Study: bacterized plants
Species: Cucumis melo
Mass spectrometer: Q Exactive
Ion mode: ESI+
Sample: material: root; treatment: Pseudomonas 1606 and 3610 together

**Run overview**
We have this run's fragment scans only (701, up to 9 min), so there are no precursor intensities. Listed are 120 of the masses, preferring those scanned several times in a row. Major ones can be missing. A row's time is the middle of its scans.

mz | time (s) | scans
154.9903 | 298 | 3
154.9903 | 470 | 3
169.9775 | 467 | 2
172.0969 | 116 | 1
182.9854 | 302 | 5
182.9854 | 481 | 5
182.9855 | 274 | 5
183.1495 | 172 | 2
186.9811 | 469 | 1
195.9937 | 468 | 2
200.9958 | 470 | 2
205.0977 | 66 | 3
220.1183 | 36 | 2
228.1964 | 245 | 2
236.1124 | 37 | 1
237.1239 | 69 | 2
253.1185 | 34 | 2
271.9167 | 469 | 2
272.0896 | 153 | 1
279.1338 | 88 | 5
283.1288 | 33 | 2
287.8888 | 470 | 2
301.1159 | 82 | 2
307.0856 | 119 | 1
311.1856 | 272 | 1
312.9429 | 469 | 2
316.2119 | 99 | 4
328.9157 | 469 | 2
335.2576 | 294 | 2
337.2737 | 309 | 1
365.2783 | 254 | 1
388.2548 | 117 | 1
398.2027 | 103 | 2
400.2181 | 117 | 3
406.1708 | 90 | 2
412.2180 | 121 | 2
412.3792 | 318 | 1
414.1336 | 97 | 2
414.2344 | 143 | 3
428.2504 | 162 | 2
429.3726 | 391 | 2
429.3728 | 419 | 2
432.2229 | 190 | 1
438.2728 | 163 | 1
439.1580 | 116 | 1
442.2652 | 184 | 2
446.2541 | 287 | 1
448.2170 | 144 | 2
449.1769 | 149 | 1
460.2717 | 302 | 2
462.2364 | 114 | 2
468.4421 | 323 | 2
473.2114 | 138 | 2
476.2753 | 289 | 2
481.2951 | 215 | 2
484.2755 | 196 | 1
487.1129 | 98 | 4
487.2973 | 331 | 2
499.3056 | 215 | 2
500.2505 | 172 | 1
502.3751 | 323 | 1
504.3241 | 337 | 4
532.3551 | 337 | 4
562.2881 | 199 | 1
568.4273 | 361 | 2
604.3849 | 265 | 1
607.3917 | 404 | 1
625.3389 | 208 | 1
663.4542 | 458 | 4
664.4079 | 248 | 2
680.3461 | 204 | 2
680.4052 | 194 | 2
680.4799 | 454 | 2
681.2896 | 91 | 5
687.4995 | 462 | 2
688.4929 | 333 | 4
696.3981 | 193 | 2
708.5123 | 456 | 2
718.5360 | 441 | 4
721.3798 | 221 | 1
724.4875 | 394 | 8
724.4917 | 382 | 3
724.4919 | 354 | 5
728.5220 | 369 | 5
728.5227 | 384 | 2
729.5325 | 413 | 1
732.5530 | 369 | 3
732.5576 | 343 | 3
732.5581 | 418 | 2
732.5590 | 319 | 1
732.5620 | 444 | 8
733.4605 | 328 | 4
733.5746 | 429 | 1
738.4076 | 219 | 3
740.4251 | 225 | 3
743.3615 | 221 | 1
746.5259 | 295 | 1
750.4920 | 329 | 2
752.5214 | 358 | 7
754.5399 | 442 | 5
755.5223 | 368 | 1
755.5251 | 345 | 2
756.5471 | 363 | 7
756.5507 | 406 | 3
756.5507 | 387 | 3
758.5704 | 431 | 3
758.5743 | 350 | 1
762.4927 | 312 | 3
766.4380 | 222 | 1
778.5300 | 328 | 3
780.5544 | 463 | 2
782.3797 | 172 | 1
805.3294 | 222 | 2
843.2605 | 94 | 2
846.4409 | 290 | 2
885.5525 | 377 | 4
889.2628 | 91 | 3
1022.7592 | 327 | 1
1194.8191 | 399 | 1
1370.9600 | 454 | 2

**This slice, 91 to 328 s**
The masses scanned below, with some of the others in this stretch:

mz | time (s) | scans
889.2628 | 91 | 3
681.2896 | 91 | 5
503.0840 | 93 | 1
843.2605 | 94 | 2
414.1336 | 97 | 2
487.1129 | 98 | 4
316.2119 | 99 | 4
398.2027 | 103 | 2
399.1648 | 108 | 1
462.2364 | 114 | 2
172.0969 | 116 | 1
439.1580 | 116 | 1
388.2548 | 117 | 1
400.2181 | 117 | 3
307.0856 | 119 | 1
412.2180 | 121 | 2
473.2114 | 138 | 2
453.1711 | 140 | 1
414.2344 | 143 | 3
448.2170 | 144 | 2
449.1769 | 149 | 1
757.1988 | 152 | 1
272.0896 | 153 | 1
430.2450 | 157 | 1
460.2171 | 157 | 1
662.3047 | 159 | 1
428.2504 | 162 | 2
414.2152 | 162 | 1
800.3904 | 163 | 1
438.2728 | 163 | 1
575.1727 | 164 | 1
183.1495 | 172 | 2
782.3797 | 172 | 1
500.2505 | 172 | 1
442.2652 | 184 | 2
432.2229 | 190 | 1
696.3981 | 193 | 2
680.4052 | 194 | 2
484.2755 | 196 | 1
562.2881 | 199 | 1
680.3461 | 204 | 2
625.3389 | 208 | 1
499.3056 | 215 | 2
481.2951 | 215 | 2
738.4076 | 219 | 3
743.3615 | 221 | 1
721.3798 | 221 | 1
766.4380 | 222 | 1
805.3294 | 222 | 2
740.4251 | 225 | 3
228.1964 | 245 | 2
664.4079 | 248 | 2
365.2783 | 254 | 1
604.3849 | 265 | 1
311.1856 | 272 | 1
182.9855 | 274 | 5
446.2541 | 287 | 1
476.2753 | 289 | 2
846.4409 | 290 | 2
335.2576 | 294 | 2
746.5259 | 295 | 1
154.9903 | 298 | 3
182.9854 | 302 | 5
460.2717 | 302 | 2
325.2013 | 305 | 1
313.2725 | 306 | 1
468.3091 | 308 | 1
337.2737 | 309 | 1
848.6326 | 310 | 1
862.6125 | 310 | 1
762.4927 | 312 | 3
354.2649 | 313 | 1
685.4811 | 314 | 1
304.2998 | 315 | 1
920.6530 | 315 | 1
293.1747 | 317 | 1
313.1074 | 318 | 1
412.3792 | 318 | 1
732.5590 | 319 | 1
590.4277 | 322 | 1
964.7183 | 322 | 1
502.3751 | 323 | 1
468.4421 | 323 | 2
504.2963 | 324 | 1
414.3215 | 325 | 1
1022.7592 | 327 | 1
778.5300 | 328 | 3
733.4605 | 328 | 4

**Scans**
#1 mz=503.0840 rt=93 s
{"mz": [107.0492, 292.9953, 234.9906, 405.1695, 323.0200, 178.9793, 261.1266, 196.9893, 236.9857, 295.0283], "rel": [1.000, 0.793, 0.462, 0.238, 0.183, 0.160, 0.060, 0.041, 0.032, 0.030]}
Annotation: Precursor loses C6H12O6 to 323.0200, C12H20O10 to 178.9793. Fragments with one fitting formula: 107.0492 C7H7O+. Formula candidates: C20H23O13S+ 0.11. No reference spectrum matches.

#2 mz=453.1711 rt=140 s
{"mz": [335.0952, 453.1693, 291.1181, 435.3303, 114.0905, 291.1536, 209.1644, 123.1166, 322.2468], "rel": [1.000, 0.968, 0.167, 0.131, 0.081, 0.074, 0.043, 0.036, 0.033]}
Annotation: Precursor loses C6H10O5 to 291.1181. No confident formula. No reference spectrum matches.

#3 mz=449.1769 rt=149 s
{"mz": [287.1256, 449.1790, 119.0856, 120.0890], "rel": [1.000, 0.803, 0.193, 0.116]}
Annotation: Ion formula probably C21H30NaO9+. A better scan would help confirm this.
Fragment ions:
- m/z 449.1790 C21H30NaO9+ precursor
- m/z 287.1256 C15H20NaO4+
- m/z 119.0856 C9H11+

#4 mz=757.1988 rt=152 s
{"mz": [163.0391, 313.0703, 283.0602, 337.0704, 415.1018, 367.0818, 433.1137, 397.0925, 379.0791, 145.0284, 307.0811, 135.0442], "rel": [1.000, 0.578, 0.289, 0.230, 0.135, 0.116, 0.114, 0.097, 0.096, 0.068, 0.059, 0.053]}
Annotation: [M+H]+ of C36H36O18; a weak lead is O=C(C=Cc1ccc(O)c(O)c1)OCC1OC(OC2C(c3c(O)cc4oc(-c5ccc(O)cc5)cc(=O)c4c3O)OC(CO)C(O)C2O)C(O)C(O)C1O or something close to it.
Fragment ions:
- m/z 433.1137 C21H21O10+
- m/z 415.1018 C21H19O9+
- m/z 397.0925 C21H17O8+
- m/z 367.0818 C20H15O7+
- m/z 337.0704 C19H13O6+
- m/z 313.0703 C17H13O6+
- m/z 307.0811 C15H15O7+
- m/z 283.0602 C16H11O5+
- m/z 163.0391 C9H7O3+
- m/z 145.0284 C9H5O2+
- m/z 135.0442 C8H7O2+
Chance of each structure for C36H36O18 [M+H]+:
- 0.23 O=C(C=Cc1ccc(O)c(O)c1)OCC1OC(OC2C(c3c(O)cc4oc(-c5ccc(O)cc5)cc(=O)c4c3O)OC(CO)C(O)C2O)C(O)C(O)C1O
- 0.08 Isovitexin 7-O-(6'''-caffeoyl)-glucopyranoside, O=C(C=Cc1ccc(O)c(O)c1)OCC1OC(Oc2cc3oc(-c4ccc(O)cc4)cc(=O)c3c(O)c2C2OC(CO)C(O)C(O)C2O)C(O)C(O)C1O
- 0.69 none of these

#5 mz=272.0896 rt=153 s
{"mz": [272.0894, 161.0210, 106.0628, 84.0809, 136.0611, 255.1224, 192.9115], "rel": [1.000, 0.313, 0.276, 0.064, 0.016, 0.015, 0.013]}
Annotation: Likely formula C13H15NO4 ([M+Na]+, ion C13H15NNaO4+).
Fragment ions:
- m/z 272.0894 C13H15NNaO4+ precursor
- m/z 161.0210 C7H6NaO3+
- m/z 136.0611 C4H10NO4+
- m/z 106.0628 C5H9NNa+
- m/z 84.0809 C5H10N+
Chance of each structure for C13H15NO4 [M+Na]+:
- 0.17 1-(3-hydroxybenzoyl)piperidine-2-carboxylic acid, O=C(O)C1CCCCN1C(=O)c1cccc(O)c1
- 0.83 none of these

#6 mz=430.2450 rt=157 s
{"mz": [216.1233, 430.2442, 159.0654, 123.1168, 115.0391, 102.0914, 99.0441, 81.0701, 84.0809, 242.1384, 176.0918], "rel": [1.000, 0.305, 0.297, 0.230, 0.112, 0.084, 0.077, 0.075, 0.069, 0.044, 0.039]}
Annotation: [M+H]+ of C21H35NO8, probably COC(=O)CCC(=O)OCCN1C(C)(C)CC(OC(=O)CCC(=O)OC)CC1(C)C.
Fragment ions:
- m/z 430.2442 C21H36NO8+ precursor
- m/z 242.1384 C12H20NO4+
- m/z 216.1233 C10H18NO4+
- m/z 159.0654 C7H11O4+ (piece *CCOC(=O)CCC(=O)OC)
- m/z 123.1168 C9H15+
- m/z 115.0391 C5H7O3+ (piece *C(=O)CCC(=O)OC)
- m/z 102.0914 C5H12NO+
- m/z 99.0441 C5H7O2+
- m/z 84.0809 C5H10N+ tetrahydropyridinium (piperidine type)
- m/z 81.0701 C6H9+
Chance of each structure for C21H35NO8 [M+H]+:
- 0.78 COC(=O)CCC(=O)OCCN1C(C)(C)CC(OC(=O)CCC(=O)OC)CC1(C)C
- 0.22 none of these

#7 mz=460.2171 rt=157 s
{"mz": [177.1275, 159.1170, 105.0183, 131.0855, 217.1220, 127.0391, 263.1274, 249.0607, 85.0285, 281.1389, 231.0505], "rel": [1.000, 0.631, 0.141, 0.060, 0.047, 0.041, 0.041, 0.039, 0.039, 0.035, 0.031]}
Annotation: Ion formula probably C19H35NNaO10+. A better scan would help confirm this.
Fragment ions:
- m/z 217.1220 C14H17O2+
- m/z 177.1275 C12H17O+
- m/z 159.1170 C12H15+
- m/z 131.0855 C10H11+
- m/z 127.0391 C6H7O3+
- m/z 105.0183 C3H5O4+

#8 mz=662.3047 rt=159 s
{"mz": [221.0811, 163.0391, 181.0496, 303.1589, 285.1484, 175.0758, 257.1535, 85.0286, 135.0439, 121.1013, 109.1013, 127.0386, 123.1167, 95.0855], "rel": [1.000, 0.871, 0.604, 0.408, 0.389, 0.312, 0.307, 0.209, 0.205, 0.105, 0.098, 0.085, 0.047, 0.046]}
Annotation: Fragments with one fitting formula: 121.1013 C9H13+, 109.1013 C8H13+, 85.0286 C4H5O2+. Formula candidates: C30H48NO15+ 0.24. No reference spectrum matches.

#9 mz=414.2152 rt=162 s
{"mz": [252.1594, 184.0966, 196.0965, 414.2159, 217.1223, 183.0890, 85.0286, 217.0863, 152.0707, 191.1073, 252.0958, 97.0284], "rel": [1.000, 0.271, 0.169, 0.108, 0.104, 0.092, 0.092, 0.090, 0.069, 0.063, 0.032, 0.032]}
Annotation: Fragments with one fitting formula: 152.0707 C8H10NO2+, 85.0286 C4H5O2+. No confident formula. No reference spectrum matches.

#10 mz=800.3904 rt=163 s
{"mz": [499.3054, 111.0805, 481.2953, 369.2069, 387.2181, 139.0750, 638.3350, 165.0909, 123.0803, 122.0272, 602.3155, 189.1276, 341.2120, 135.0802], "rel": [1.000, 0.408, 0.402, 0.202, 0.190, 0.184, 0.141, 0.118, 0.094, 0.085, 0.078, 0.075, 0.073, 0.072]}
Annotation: Likely formula C39H61NO14S ([M+H]+, ion C39H62NO14S+).
Fragment ions:
- m/z 638.3350 C33H52NO9S+
- m/z 499.3054 C30H43O6+
- m/z 481.2953 C30H41O5+
- m/z 387.2181 C23H31O5+
- m/z 369.2069 C23H29O4+
- m/z 341.2120 C22H29O3+
- m/z 189.1276 C13H17O+
- m/z 165.0909 C10H13O2+
- m/z 139.0750 C8H11O2+
- m/z 135.0802 C9H11O+
- m/z 123.0803 C8H11O+
- m/z 122.0272 C3H8NO2S+
- m/z 111.0805 C7H11O+
Chance of each structure for C39H61NO14S [M+H]+:
- 0.14 CC1(C)C(=O)C(OC2OC(CO)C(O)C(O)C2O)CC2C1=CCC1C2(C)C(=O)CC2(C)C(C(C)(O)C(=O)CC(SCC(N)C(=O)O)C(C)(C)O)C(O)CC12C (in silico)
- 0.86 none of these

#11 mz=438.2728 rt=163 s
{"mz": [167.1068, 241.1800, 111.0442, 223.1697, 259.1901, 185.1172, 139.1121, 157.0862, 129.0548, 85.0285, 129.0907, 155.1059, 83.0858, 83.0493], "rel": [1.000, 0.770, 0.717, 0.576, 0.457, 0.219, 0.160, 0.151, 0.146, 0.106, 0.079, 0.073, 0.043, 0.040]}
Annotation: Fragments with one fitting formula: 157.0862 C8H13O3+, 139.1121 C9H15O+, 129.0548 C6H9O3+, 111.0442 C6H7O2+, 85.0285 C4H5O2+. No confident formula. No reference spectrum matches.

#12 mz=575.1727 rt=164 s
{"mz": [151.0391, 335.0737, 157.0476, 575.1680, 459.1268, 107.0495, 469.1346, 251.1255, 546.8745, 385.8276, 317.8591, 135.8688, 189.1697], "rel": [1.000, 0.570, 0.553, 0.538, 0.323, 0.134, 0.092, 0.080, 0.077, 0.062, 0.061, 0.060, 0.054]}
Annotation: Fragments with one fitting formula: 107.0495 C7H7O+. Formula candidates: C26H32NaO13+ 0.38. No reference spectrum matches.

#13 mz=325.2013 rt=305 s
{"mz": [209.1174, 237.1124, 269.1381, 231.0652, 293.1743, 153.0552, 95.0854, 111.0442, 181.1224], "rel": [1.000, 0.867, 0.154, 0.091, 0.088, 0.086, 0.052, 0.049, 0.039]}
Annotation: Likely formula C18H28O5 ([M+H]+, ion C18H29O5+).
Fragment ions:
- m/z 293.1743 C17H25O4+ (loss of CH4O)
- m/z 269.1381 C14H21O5+ (loss of C4H8)
- m/z 237.1124 C13H17O4+ (loss of C5H12O)
- m/z 209.1174 C12H17O3+
- m/z 153.0552 C8H9O3+
- m/z 111.0442 C6H7O2+
- m/z 95.0854 C7H11+

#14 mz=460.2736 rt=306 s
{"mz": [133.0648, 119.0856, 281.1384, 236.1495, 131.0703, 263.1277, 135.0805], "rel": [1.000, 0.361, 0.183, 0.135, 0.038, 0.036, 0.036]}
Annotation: Formula candidates: C23H42NO6S+ 0.63. Assuming C23H42NO6S+: fragment formulas: 281.1384 C15H21O5+, 236.1495 C10H22NO5+, 133.0648 C9H9O+, 119.0856 C9H11+. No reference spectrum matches.

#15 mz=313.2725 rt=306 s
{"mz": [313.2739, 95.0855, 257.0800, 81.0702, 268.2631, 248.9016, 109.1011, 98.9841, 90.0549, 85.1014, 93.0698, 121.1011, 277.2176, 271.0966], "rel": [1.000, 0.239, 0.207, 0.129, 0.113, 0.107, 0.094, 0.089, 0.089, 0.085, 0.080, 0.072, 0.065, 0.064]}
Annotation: Ion formula C19H37O3+; adduct and structure open. A better scan would help confirm this.

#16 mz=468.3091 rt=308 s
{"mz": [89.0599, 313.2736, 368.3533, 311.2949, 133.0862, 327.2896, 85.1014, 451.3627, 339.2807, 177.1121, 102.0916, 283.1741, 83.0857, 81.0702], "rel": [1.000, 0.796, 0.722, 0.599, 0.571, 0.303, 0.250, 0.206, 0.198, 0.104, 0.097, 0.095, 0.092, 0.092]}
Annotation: [M+H]+ of LPE 17:0, C22H46NO7P (rule-based lipid annotation). Branching and the place of the chain on the backbone are not determined.
Fragment ions:
- m/z 327.2896 C20H39O3+
- m/z 313.2736 C19H37O3+
- m/z 311.2949 C20H39O2+
- m/z 177.1121 C8H17O4+
- m/z 133.0862 C6H13O3+
- m/z 102.0916 C5H12NO+
- m/z 89.0599 C4H9O2+
- m/z 85.1014 C6H13+
- m/z 83.0857 C6H11+
- m/z 81.0702 C6H9+

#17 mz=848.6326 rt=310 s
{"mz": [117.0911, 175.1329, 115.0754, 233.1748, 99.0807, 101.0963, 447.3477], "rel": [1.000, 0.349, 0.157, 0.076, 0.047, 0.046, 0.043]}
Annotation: [M+NH4]+ of C42H86O15, probably CC(O)COC(C)COC(C)COC(C)COC(C)COC(C)COC(C)COC(C)COC(C)COC(C)COC(C)COC(C)COC(C)COC(C)CO.
Fragment ions:
- m/z 447.3477 C28H47O4+
- m/z 233.1748 C12H25O4+
- m/z 175.1329 C9H19O3+
- m/z 117.0911 C6H13O2+
- m/z 115.0754 C6H11O2+
- m/z 101.0963 C6H13O+
- m/z 99.0807 C6H11O+
Chance of each structure for C42H86O15 [M+NH4]+:
- 0.78 CC(O)COC(C)COC(C)COC(C)COC(C)COC(C)COC(C)COC(C)COC(C)COC(C)COC(C)COC(C)COC(C)COC(C)CO
- 0.22 none of these

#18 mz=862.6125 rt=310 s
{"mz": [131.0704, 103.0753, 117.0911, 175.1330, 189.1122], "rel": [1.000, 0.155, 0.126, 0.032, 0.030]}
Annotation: Ion formula probably C42H88NO16+.
Fragment ions:
- m/z 131.0704 C6H11O3+
- m/z 117.0911 C6H13O2+
- m/z 103.0753 C5H11O2+
Chance of each structure for C42H84O16 [M+NH4]+:
- 0.08 CC(O)COC(C)COC(C)COC(C)COC(C)COC(C)COC(C)COC(C)COC(C)COC(C)COC(C)COC(C)COC(C)COC(C)C(=O)O (in silico)
- 0.05 CC(O)COC(C)COC(C)COC(C)COC(C)COC(C)COC(C)COC(C)COC(C)COC(C)COC(C)COC(C)COC(C)COCCC(=O)O
- 0.87 none of these

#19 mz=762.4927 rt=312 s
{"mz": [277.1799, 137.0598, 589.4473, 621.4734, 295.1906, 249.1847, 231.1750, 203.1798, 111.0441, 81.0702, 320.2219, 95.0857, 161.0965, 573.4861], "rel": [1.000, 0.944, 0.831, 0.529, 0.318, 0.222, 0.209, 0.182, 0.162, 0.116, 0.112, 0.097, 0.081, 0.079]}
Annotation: Precursor loses C2H8NO4P to 621.4734. Fragments with one fitting formula: 111.0441 C6H7O2+, 95.0857 C7H11+, 81.0702 C6H9+. No confident formula. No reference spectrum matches.

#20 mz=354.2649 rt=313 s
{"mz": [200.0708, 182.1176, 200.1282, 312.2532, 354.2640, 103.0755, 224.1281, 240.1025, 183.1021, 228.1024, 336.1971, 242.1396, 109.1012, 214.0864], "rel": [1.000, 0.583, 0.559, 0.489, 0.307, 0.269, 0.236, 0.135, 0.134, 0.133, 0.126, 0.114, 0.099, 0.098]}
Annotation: Ion formula probably C20H36NO4+.
Fragment ions:
- m/z 354.2640 C20H36NO4+ precursor
- m/z 312.2532 C18H34NO3+ (loss of C2H2O)
- m/z 242.1396 C12H20NO4+
- m/z 224.1281 C12H18NO3+
- m/z 200.1282 C10H18NO3+
- m/z 183.1021 C10H15O3+
- m/z 182.1176 C10H16NO2+
- m/z 109.1012 C8H13+
- m/z 103.0755 C5H11O2+

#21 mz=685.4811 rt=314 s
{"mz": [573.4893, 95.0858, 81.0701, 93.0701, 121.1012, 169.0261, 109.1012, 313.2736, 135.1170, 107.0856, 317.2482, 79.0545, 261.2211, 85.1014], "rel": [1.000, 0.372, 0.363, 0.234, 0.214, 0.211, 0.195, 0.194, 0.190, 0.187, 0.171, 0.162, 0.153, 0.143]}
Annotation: [M+H]+ of C38H69O8P; a weak lead is CCC=CCC=CCC=CCCCCCCCC(=O)OC(COC(=O)CCCCCCCCCCCCCCC)COP(=O)(O)OC or something close to it. Likely class: Glycerophospholipids.
Fragment ions:
- m/z 573.4893 C37H65O4+
- m/z 317.2482 C21H33O2+
- m/z 313.2736 C19H37O3+
- m/z 261.2211 C18H29O+
- m/z 169.0261 C4H10O5P+
- m/z 135.1170 C10H15+
- m/z 121.1012 C9H13+
- m/z 109.1012 C8H13+
- m/z 107.0856 C8H11+
- m/z 95.0858 C7H11+
- m/z 93.0701 C7H9+
- m/z 85.1014 C6H13+
- m/z 81.0701 C6H9+
- m/z 79.0545 C6H7+

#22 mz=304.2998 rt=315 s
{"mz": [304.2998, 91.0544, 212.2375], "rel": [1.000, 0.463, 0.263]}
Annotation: [M]+ of C21H38N: Benzododecinium, CCCCCCCCCCCC[N+](C)(C)Cc1ccccc1, or an isomer much like it.
Fragment ions:
- m/z 304.2998 C21H38N+ precursor
- m/z 212.2375 C14H30N+ (loss of C7H8)
- m/z 91.0544 C7H7+

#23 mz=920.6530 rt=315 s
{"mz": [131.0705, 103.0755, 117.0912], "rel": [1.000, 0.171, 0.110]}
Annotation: Ion formula probably C45H94NO17+.
Fragment ions:
- m/z 131.0705 C6H11O3+
- m/z 117.0912 C6H13O2+
- m/z 103.0755 C5H11O2+
Chance of each structure for C45H90O17 [M+NH4]+:
- 0.12 CC(O)COC(C)COC(C)COC(C)COC(C)COC(C)COC(C)COC(C)COC(C)COC(C)COC(C)COC(C)COC(C)COC(C)COC(C)C(=O)O (in silico)
- 0.05 CC(O)COC(C)COC(C)COC(C)COC(C)COC(C)COC(C)COC(C)COC(C)COC(C)COC(C)COC(C)COC(C)COC(C)COCCC(=O)O
- 0.83 none of these

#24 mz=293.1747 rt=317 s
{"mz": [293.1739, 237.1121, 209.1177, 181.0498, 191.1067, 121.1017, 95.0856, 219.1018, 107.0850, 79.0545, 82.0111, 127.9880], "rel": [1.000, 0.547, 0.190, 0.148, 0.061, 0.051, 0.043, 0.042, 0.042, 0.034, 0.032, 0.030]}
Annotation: Likely formula C17H24O4 ([M+H]+, ion C17H25O4+).
Fragment ions:
- m/z 293.1739 C17H25O4+ precursor
- m/z 237.1121 C13H17O4+ (loss of C4H8)
- m/z 219.1018 C13H15O3+ (loss of C4H10O)
- m/z 209.1177 C12H17O3+ (loss of C5H8O)
- m/z 191.1067 C12H15O2+
- m/z 181.0498 C9H9O4+
- m/z 121.1017 C9H13+
- m/z 107.0850 C8H11+
- m/z 95.0856 C7H11+
- m/z 79.0545 C6H7+

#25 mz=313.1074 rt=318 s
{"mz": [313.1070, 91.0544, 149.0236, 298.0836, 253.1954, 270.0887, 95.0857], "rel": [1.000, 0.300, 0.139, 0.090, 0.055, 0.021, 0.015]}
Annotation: Likely formula C18H16O5 ([M+H]+, ion C18H17O5+).
Fragment ions:
- m/z 313.1070 C18H17O5+ precursor
- m/z 298.0836 C17H14O5+•
- m/z 149.0236 C8H5O3+
- m/z 95.0857 C7H11+
- m/z 91.0544 C7H7+

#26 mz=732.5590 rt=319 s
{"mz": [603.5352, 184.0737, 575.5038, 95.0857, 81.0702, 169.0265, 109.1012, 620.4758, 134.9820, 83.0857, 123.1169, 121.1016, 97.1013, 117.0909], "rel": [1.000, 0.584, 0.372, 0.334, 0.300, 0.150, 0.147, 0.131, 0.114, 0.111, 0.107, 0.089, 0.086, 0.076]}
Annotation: Level 3: PC 32:1 | C40H78NO8P | [M+H]+. Only the total of carbons and double bonds is known.
Fragment ions:
- m/z 603.5352 C39H71O4+
- m/z 575.5038 C37H67O4+
- m/z 184.0737 C5H15NO4P+
- m/z 169.0265 C4H10O5P+
- m/z 123.1169 C9H15+
- m/z 121.1016 C9H13+
- m/z 117.0909 C6H13O2+
- m/z 109.1012 C8H13+
- m/z 97.1013 C7H13+
- m/z 95.0857 C7H11+
- m/z 83.0857 C6H11+
- m/z 81.0702 C6H9+

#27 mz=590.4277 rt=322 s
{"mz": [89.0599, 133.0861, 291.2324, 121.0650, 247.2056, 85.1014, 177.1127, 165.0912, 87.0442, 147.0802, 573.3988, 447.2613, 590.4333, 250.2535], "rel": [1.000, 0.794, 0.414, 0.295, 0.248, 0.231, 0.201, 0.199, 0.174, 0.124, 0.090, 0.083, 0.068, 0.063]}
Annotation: [M+NH4]+ of C31H56O9; a weak lead is CCCCCCCCCc1ccc(OCCOCCOCCOCCOCCOCCOCCOCCO)cc1 or something close to it.
Fragment ions:
- m/z 590.4333 C31H60NO9+ precursor
- m/z 573.3988 C31H57O9+ (loss of NH3)
- m/z 447.2613 C22H39O9+
- m/z 291.2324 C19H31O2+
- m/z 250.2535 C17H32N+
- m/z 247.2056 C17H27O+
- m/z 165.0912 C10H13O2+
- m/z 147.0802 C10H11O+
- m/z 121.0650 C8H9O+
- m/z 87.0442 C4H7O2+
- m/z 85.1014 C6H13+
Chance of each structure for C31H56O9 [M+NH4]+:
- 0.30 CCCCCCCCCc1ccc(OCCOCCOCCOCCOCCOCCOCCOCCO)cc1
- 0.20 CCCCCCC(C)(C)c1ccc(OCCOCCOCCOCCOCCOCCOCCOCCO)cc1
- 0.50 none of these

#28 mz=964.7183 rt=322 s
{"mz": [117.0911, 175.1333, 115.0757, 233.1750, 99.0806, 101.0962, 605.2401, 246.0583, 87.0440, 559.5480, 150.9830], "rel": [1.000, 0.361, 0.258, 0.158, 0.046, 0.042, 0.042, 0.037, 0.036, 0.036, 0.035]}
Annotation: [M+NH4]+ of C48H98O17, probably CC(O)COC(C)COC(C)COC(C)COC(C)COC(C)COC(C)COC(C)COC(C)COC(C)COC(C)COC(C)COC(C)COC(C)COC(C)COC(C)CO. Likely class: Organooxygen compounds.
Fragment ions:
- m/z 233.1750 C12H25O4+
- m/z 175.1333 C9H19O3+
- m/z 117.0911 C6H13O2+
- m/z 115.0757 C6H11O2+
- m/z 101.0962 C6H13O+
- m/z 99.0806 C6H11O+
Chance of each structure for C48H98O17 [M+NH4]+:
- 0.75 CC(O)COC(C)COC(C)COC(C)COC(C)COC(C)COC(C)COC(C)COC(C)COC(C)COC(C)COC(C)COC(C)COC(C)COC(C)COC(C)CO
- 0.25 none of these

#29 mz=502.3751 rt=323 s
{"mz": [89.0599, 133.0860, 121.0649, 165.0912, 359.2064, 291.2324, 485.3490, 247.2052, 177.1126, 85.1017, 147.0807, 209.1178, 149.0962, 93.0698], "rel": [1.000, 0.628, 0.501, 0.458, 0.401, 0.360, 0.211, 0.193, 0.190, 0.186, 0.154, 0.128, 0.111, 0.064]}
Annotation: Likely formula C27H48O7 ([M+NH4]+, ion C27H52NO7+). Likely class: Benzene and substituted derivatives.
Fragment ions:
- m/z 485.3490 C27H49O7+ (loss of NH3)
- m/z 359.2064 C18H31O7+
- m/z 247.2052 C17H27O+
- m/z 209.1178 C12H17O3+
- m/z 165.0912 C10H13O2+
- m/z 149.0962 C10H13O+
- m/z 147.0807 C10H11O+
- m/z 121.0649 C8H9O+
- m/z 93.0698 C7H9+
- m/z 85.1017 C6H13+
Chance of each structure for C27H48O7 [M+NH4]+:
- 0.21 CCCCCCC(C)(C)c1ccc(OCCOCCOCCOCCOCCOCCO)cc1
- 0.14 CCCCCCCCCc1ccc(OCCOCCOCCOCCOCCOCCO)cc1
- 0.65 none of these

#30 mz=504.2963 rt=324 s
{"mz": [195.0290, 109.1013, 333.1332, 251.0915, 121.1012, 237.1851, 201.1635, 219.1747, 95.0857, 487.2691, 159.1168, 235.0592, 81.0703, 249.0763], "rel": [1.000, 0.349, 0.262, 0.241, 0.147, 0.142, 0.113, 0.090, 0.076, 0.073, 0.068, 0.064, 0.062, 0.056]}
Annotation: Likely formula C28H38O7 ([M+NH4]+, ion C28H42NO7+).
Fragment ions:
- m/z 487.2691 C28H39O7+ (loss of NH3)
- m/z 333.1332 C18H21O6+
- m/z 251.0915 C13H15O5+
- m/z 249.0763 C13H13O5+
- m/z 237.1851 C15H25O2+
- m/z 235.0592 C12H11O5+
- m/z 219.1747 C15H23O+
- m/z 201.1635 C15H21+
- m/z 195.0290 C9H7O5+
- m/z 159.1168 C12H15+
- m/z 121.1012 C9H13+
- m/z 109.1013 C8H13+
- m/z 95.0857 C7H11+
- m/z 81.0703 C6H9+
Chance of each structure for C28H38O7 [M+NH4]+:
- 0.19 Macrocarpal N, CC(=O)CCC1C(C2C(=O)CCC2(C)C(CC(C)C)c2c(O)c(C=O)c(O)c(C=O)c2O)C1(C)C
- 0.81 none of these

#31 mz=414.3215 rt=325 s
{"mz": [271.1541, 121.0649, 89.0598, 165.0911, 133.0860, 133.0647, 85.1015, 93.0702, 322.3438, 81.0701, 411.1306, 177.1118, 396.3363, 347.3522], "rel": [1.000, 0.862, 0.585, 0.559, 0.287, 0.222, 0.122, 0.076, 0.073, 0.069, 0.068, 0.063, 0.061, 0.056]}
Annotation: Likely formula C23H40O5 ([M+NH4]+, ion C23H44NO5+).
Fragment ions:
- m/z 271.1541 C14H23O5+
- m/z 165.0911 C10H13O2+
- m/z 133.0647 C9H9O+
- m/z 121.0649 C8H9O+
- m/z 93.0702 C7H9+
- m/z 85.1015 C6H13+
- m/z 81.0701 C6H9+

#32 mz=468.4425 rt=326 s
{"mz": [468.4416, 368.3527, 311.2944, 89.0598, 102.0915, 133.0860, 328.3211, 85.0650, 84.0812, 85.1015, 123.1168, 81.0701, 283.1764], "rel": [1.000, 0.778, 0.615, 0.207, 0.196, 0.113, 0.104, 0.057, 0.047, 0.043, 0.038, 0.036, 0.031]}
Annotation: [M+H]+ of C29H57NO3; a weak lead is CCCCCCCCCCCCCCCCCC(=O)OCCN1C(C)(C)CC(O)CC1(C)C or something close to it.
Fragment ions:
- m/z 468.4416 C29H58NO3+ precursor
- m/z 368.3527 C23H46NO2+
- m/z 328.3211 C20H42NO2+
- m/z 311.2944 C20H39O2+
- m/z 123.1168 C9H15+
- m/z 102.0915 C5H12NO+
- m/z 85.1015 C6H13+
- m/z 85.0650 C5H9O+
- m/z 84.0812 C5H10N+
- m/z 81.0701 C6H9+

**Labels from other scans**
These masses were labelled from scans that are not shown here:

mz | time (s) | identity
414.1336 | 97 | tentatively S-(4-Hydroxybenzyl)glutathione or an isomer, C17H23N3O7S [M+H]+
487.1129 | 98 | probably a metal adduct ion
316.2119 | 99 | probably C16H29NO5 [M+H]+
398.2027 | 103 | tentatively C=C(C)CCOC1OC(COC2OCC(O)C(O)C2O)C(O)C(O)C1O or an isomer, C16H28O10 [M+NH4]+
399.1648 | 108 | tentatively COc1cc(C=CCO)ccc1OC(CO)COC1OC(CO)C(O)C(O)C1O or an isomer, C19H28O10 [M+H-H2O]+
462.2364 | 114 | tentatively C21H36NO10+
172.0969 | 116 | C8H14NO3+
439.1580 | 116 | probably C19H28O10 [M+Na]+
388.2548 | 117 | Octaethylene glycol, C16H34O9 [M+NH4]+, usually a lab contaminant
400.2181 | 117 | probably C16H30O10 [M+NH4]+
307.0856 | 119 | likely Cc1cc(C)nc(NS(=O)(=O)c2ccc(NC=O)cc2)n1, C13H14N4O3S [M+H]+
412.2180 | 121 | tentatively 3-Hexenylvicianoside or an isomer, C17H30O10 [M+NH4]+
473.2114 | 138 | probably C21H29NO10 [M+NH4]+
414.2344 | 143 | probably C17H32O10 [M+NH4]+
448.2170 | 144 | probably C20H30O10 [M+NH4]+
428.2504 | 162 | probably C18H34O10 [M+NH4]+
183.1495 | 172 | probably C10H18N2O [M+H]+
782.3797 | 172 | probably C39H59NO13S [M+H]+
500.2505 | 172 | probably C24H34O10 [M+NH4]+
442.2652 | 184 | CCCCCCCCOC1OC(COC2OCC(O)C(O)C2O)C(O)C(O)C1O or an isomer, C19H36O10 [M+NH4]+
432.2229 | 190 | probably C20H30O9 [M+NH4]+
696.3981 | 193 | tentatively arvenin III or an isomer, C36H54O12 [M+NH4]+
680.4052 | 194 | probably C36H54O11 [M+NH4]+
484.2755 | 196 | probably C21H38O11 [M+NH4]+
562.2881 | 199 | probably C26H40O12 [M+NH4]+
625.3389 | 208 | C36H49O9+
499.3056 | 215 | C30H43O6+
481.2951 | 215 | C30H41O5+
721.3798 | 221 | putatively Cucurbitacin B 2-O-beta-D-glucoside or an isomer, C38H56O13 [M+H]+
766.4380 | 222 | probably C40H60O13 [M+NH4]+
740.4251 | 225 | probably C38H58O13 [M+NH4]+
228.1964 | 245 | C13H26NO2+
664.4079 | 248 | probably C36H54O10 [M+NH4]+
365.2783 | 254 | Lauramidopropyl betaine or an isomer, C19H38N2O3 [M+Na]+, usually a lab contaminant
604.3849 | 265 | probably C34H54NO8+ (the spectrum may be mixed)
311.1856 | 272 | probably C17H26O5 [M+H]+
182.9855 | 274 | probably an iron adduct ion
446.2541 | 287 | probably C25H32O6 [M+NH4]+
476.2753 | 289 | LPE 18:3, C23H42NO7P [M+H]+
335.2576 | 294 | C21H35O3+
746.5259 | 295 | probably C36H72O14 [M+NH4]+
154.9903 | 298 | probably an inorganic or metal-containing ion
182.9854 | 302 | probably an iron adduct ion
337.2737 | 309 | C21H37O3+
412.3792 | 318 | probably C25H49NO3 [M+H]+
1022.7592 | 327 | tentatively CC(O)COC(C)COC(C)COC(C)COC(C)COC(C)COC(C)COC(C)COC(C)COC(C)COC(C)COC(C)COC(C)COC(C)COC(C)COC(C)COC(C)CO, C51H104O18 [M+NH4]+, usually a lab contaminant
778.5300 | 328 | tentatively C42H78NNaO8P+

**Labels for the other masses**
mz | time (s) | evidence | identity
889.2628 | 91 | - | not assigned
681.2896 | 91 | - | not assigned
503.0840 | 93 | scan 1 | not assigned
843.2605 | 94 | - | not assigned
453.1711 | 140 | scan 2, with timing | probably [M+Na]+ of the molecule that gives 448.2170 (C20H30O10)
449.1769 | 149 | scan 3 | tentatively C21H30NaO9+
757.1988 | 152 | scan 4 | tentatively O=C(C=Cc1ccc(O)c(O)c1)OCC1OC(OC2C(c3c(O)cc4oc(-c5ccc(O)cc5)cc(=O)c4c3O)OC(CO)C(O)C2O)C(O)C(O)C1O or an isomer, C36H36O18 [M+H]+
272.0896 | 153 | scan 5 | probably C13H15NO4 [M+Na]+
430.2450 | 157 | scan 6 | likely COC(=O)CCC(=O)OCCN1C(C)(C)CC(OC(=O)CCC(=O)OC)CC1(C)C, C21H35NO8 [M+H]+, usually a lab contaminant
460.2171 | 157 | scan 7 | tentatively C19H35NNaO10+
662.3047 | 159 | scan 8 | not assigned
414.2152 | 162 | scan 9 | not assigned
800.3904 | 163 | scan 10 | probably C39H61NO14S [M+H]+
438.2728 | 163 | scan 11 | not assigned
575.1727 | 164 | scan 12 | not assigned
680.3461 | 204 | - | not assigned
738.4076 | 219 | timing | probably [M+NH4]+ of the molecule that gives 721.3798 (putatively Cucurbitacin B 2-O-beta-D-glucoside or an isomer)
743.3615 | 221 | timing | probably [M+Na]+ of the molecule that gives 721.3798 (putatively Cucurbitacin B 2-O-beta-D-glucoside or an isomer)
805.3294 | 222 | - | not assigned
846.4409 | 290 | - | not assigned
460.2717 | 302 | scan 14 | not assigned
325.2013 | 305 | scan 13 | probably C18H28O5 [M+H]+
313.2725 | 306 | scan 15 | probably C19H37O3+
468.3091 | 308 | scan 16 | LPE 17:0, C22H46NO7P [M+H]+
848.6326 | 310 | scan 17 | likely CC(O)COC(C)COC(C)COC(C)COC(C)COC(C)COC(C)COC(C)COC(C)COC(C)COC(C)COC(C)COC(C)COC(C)CO, C42H86O15 [M+NH4]+, usually a lab contaminant
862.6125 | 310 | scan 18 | tentatively C42H88NO16+
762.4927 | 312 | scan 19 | not assigned
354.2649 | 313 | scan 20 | tentatively C20H36NO4+
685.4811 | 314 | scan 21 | tentatively CCC=CCC=CCC=CCCCCCCCC(=O)OC(COC(=O)CCCCCCCCCCCCCCC)COP(=O)(O)OC or an isomer, C38H69O8P [M+H]+
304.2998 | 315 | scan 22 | Benzododecinium or an isomer, C21H38N [M]+, usually a lab contaminant
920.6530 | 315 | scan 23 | tentatively C45H94NO17+
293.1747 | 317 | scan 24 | probably C17H24O4 [M+H]+
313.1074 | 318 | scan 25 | probably C18H16O5 [M+H]+
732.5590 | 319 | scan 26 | PC 32:1, C40H78NO8P [M+H]+
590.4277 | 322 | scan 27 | tentatively CCCCCCCCCc1ccc(OCCOCCOCCOCCOCCOCCOCCOCCO)cc1 or an isomer, C31H56O9 [M+NH4]+, usually a lab contaminant
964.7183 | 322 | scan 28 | likely CC(O)COC(C)COC(C)COC(C)COC(C)COC(C)COC(C)COC(C)COC(C)COC(C)COC(C)COC(C)COC(C)COC(C)COC(C)COC(C)CO, C48H98O17 [M+NH4]+, usually a lab contaminant
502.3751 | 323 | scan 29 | probably C27H48O7 [M+NH4]+
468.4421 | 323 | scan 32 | tentatively CCCCCCCCCCCCCCCCCC(=O)OCCN1C(C)(C)CC(O)CC1(C)C or an isomer, C29H57NO3 [M+H]+, usually a lab contaminant
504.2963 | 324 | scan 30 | probably C28H38O7 [M+NH4]+
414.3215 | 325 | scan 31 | probably C23H40O5 [M+NH4]+
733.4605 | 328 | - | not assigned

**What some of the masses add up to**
- At 144 s, 2 masses probably come from one molecule, C20H30O10: 448.2170 [M+NH4]+ and 453.1711 [M+Na]+.
- At 221 s, 3 masses probably come from one molecule, putatively Cucurbitacin B 2-O-beta-D-glucoside or an isomer (C38H56O13): 721.3798 [M+H]+, 743.3615 [M+Na]+ and 738.4076 [M+NH4]+.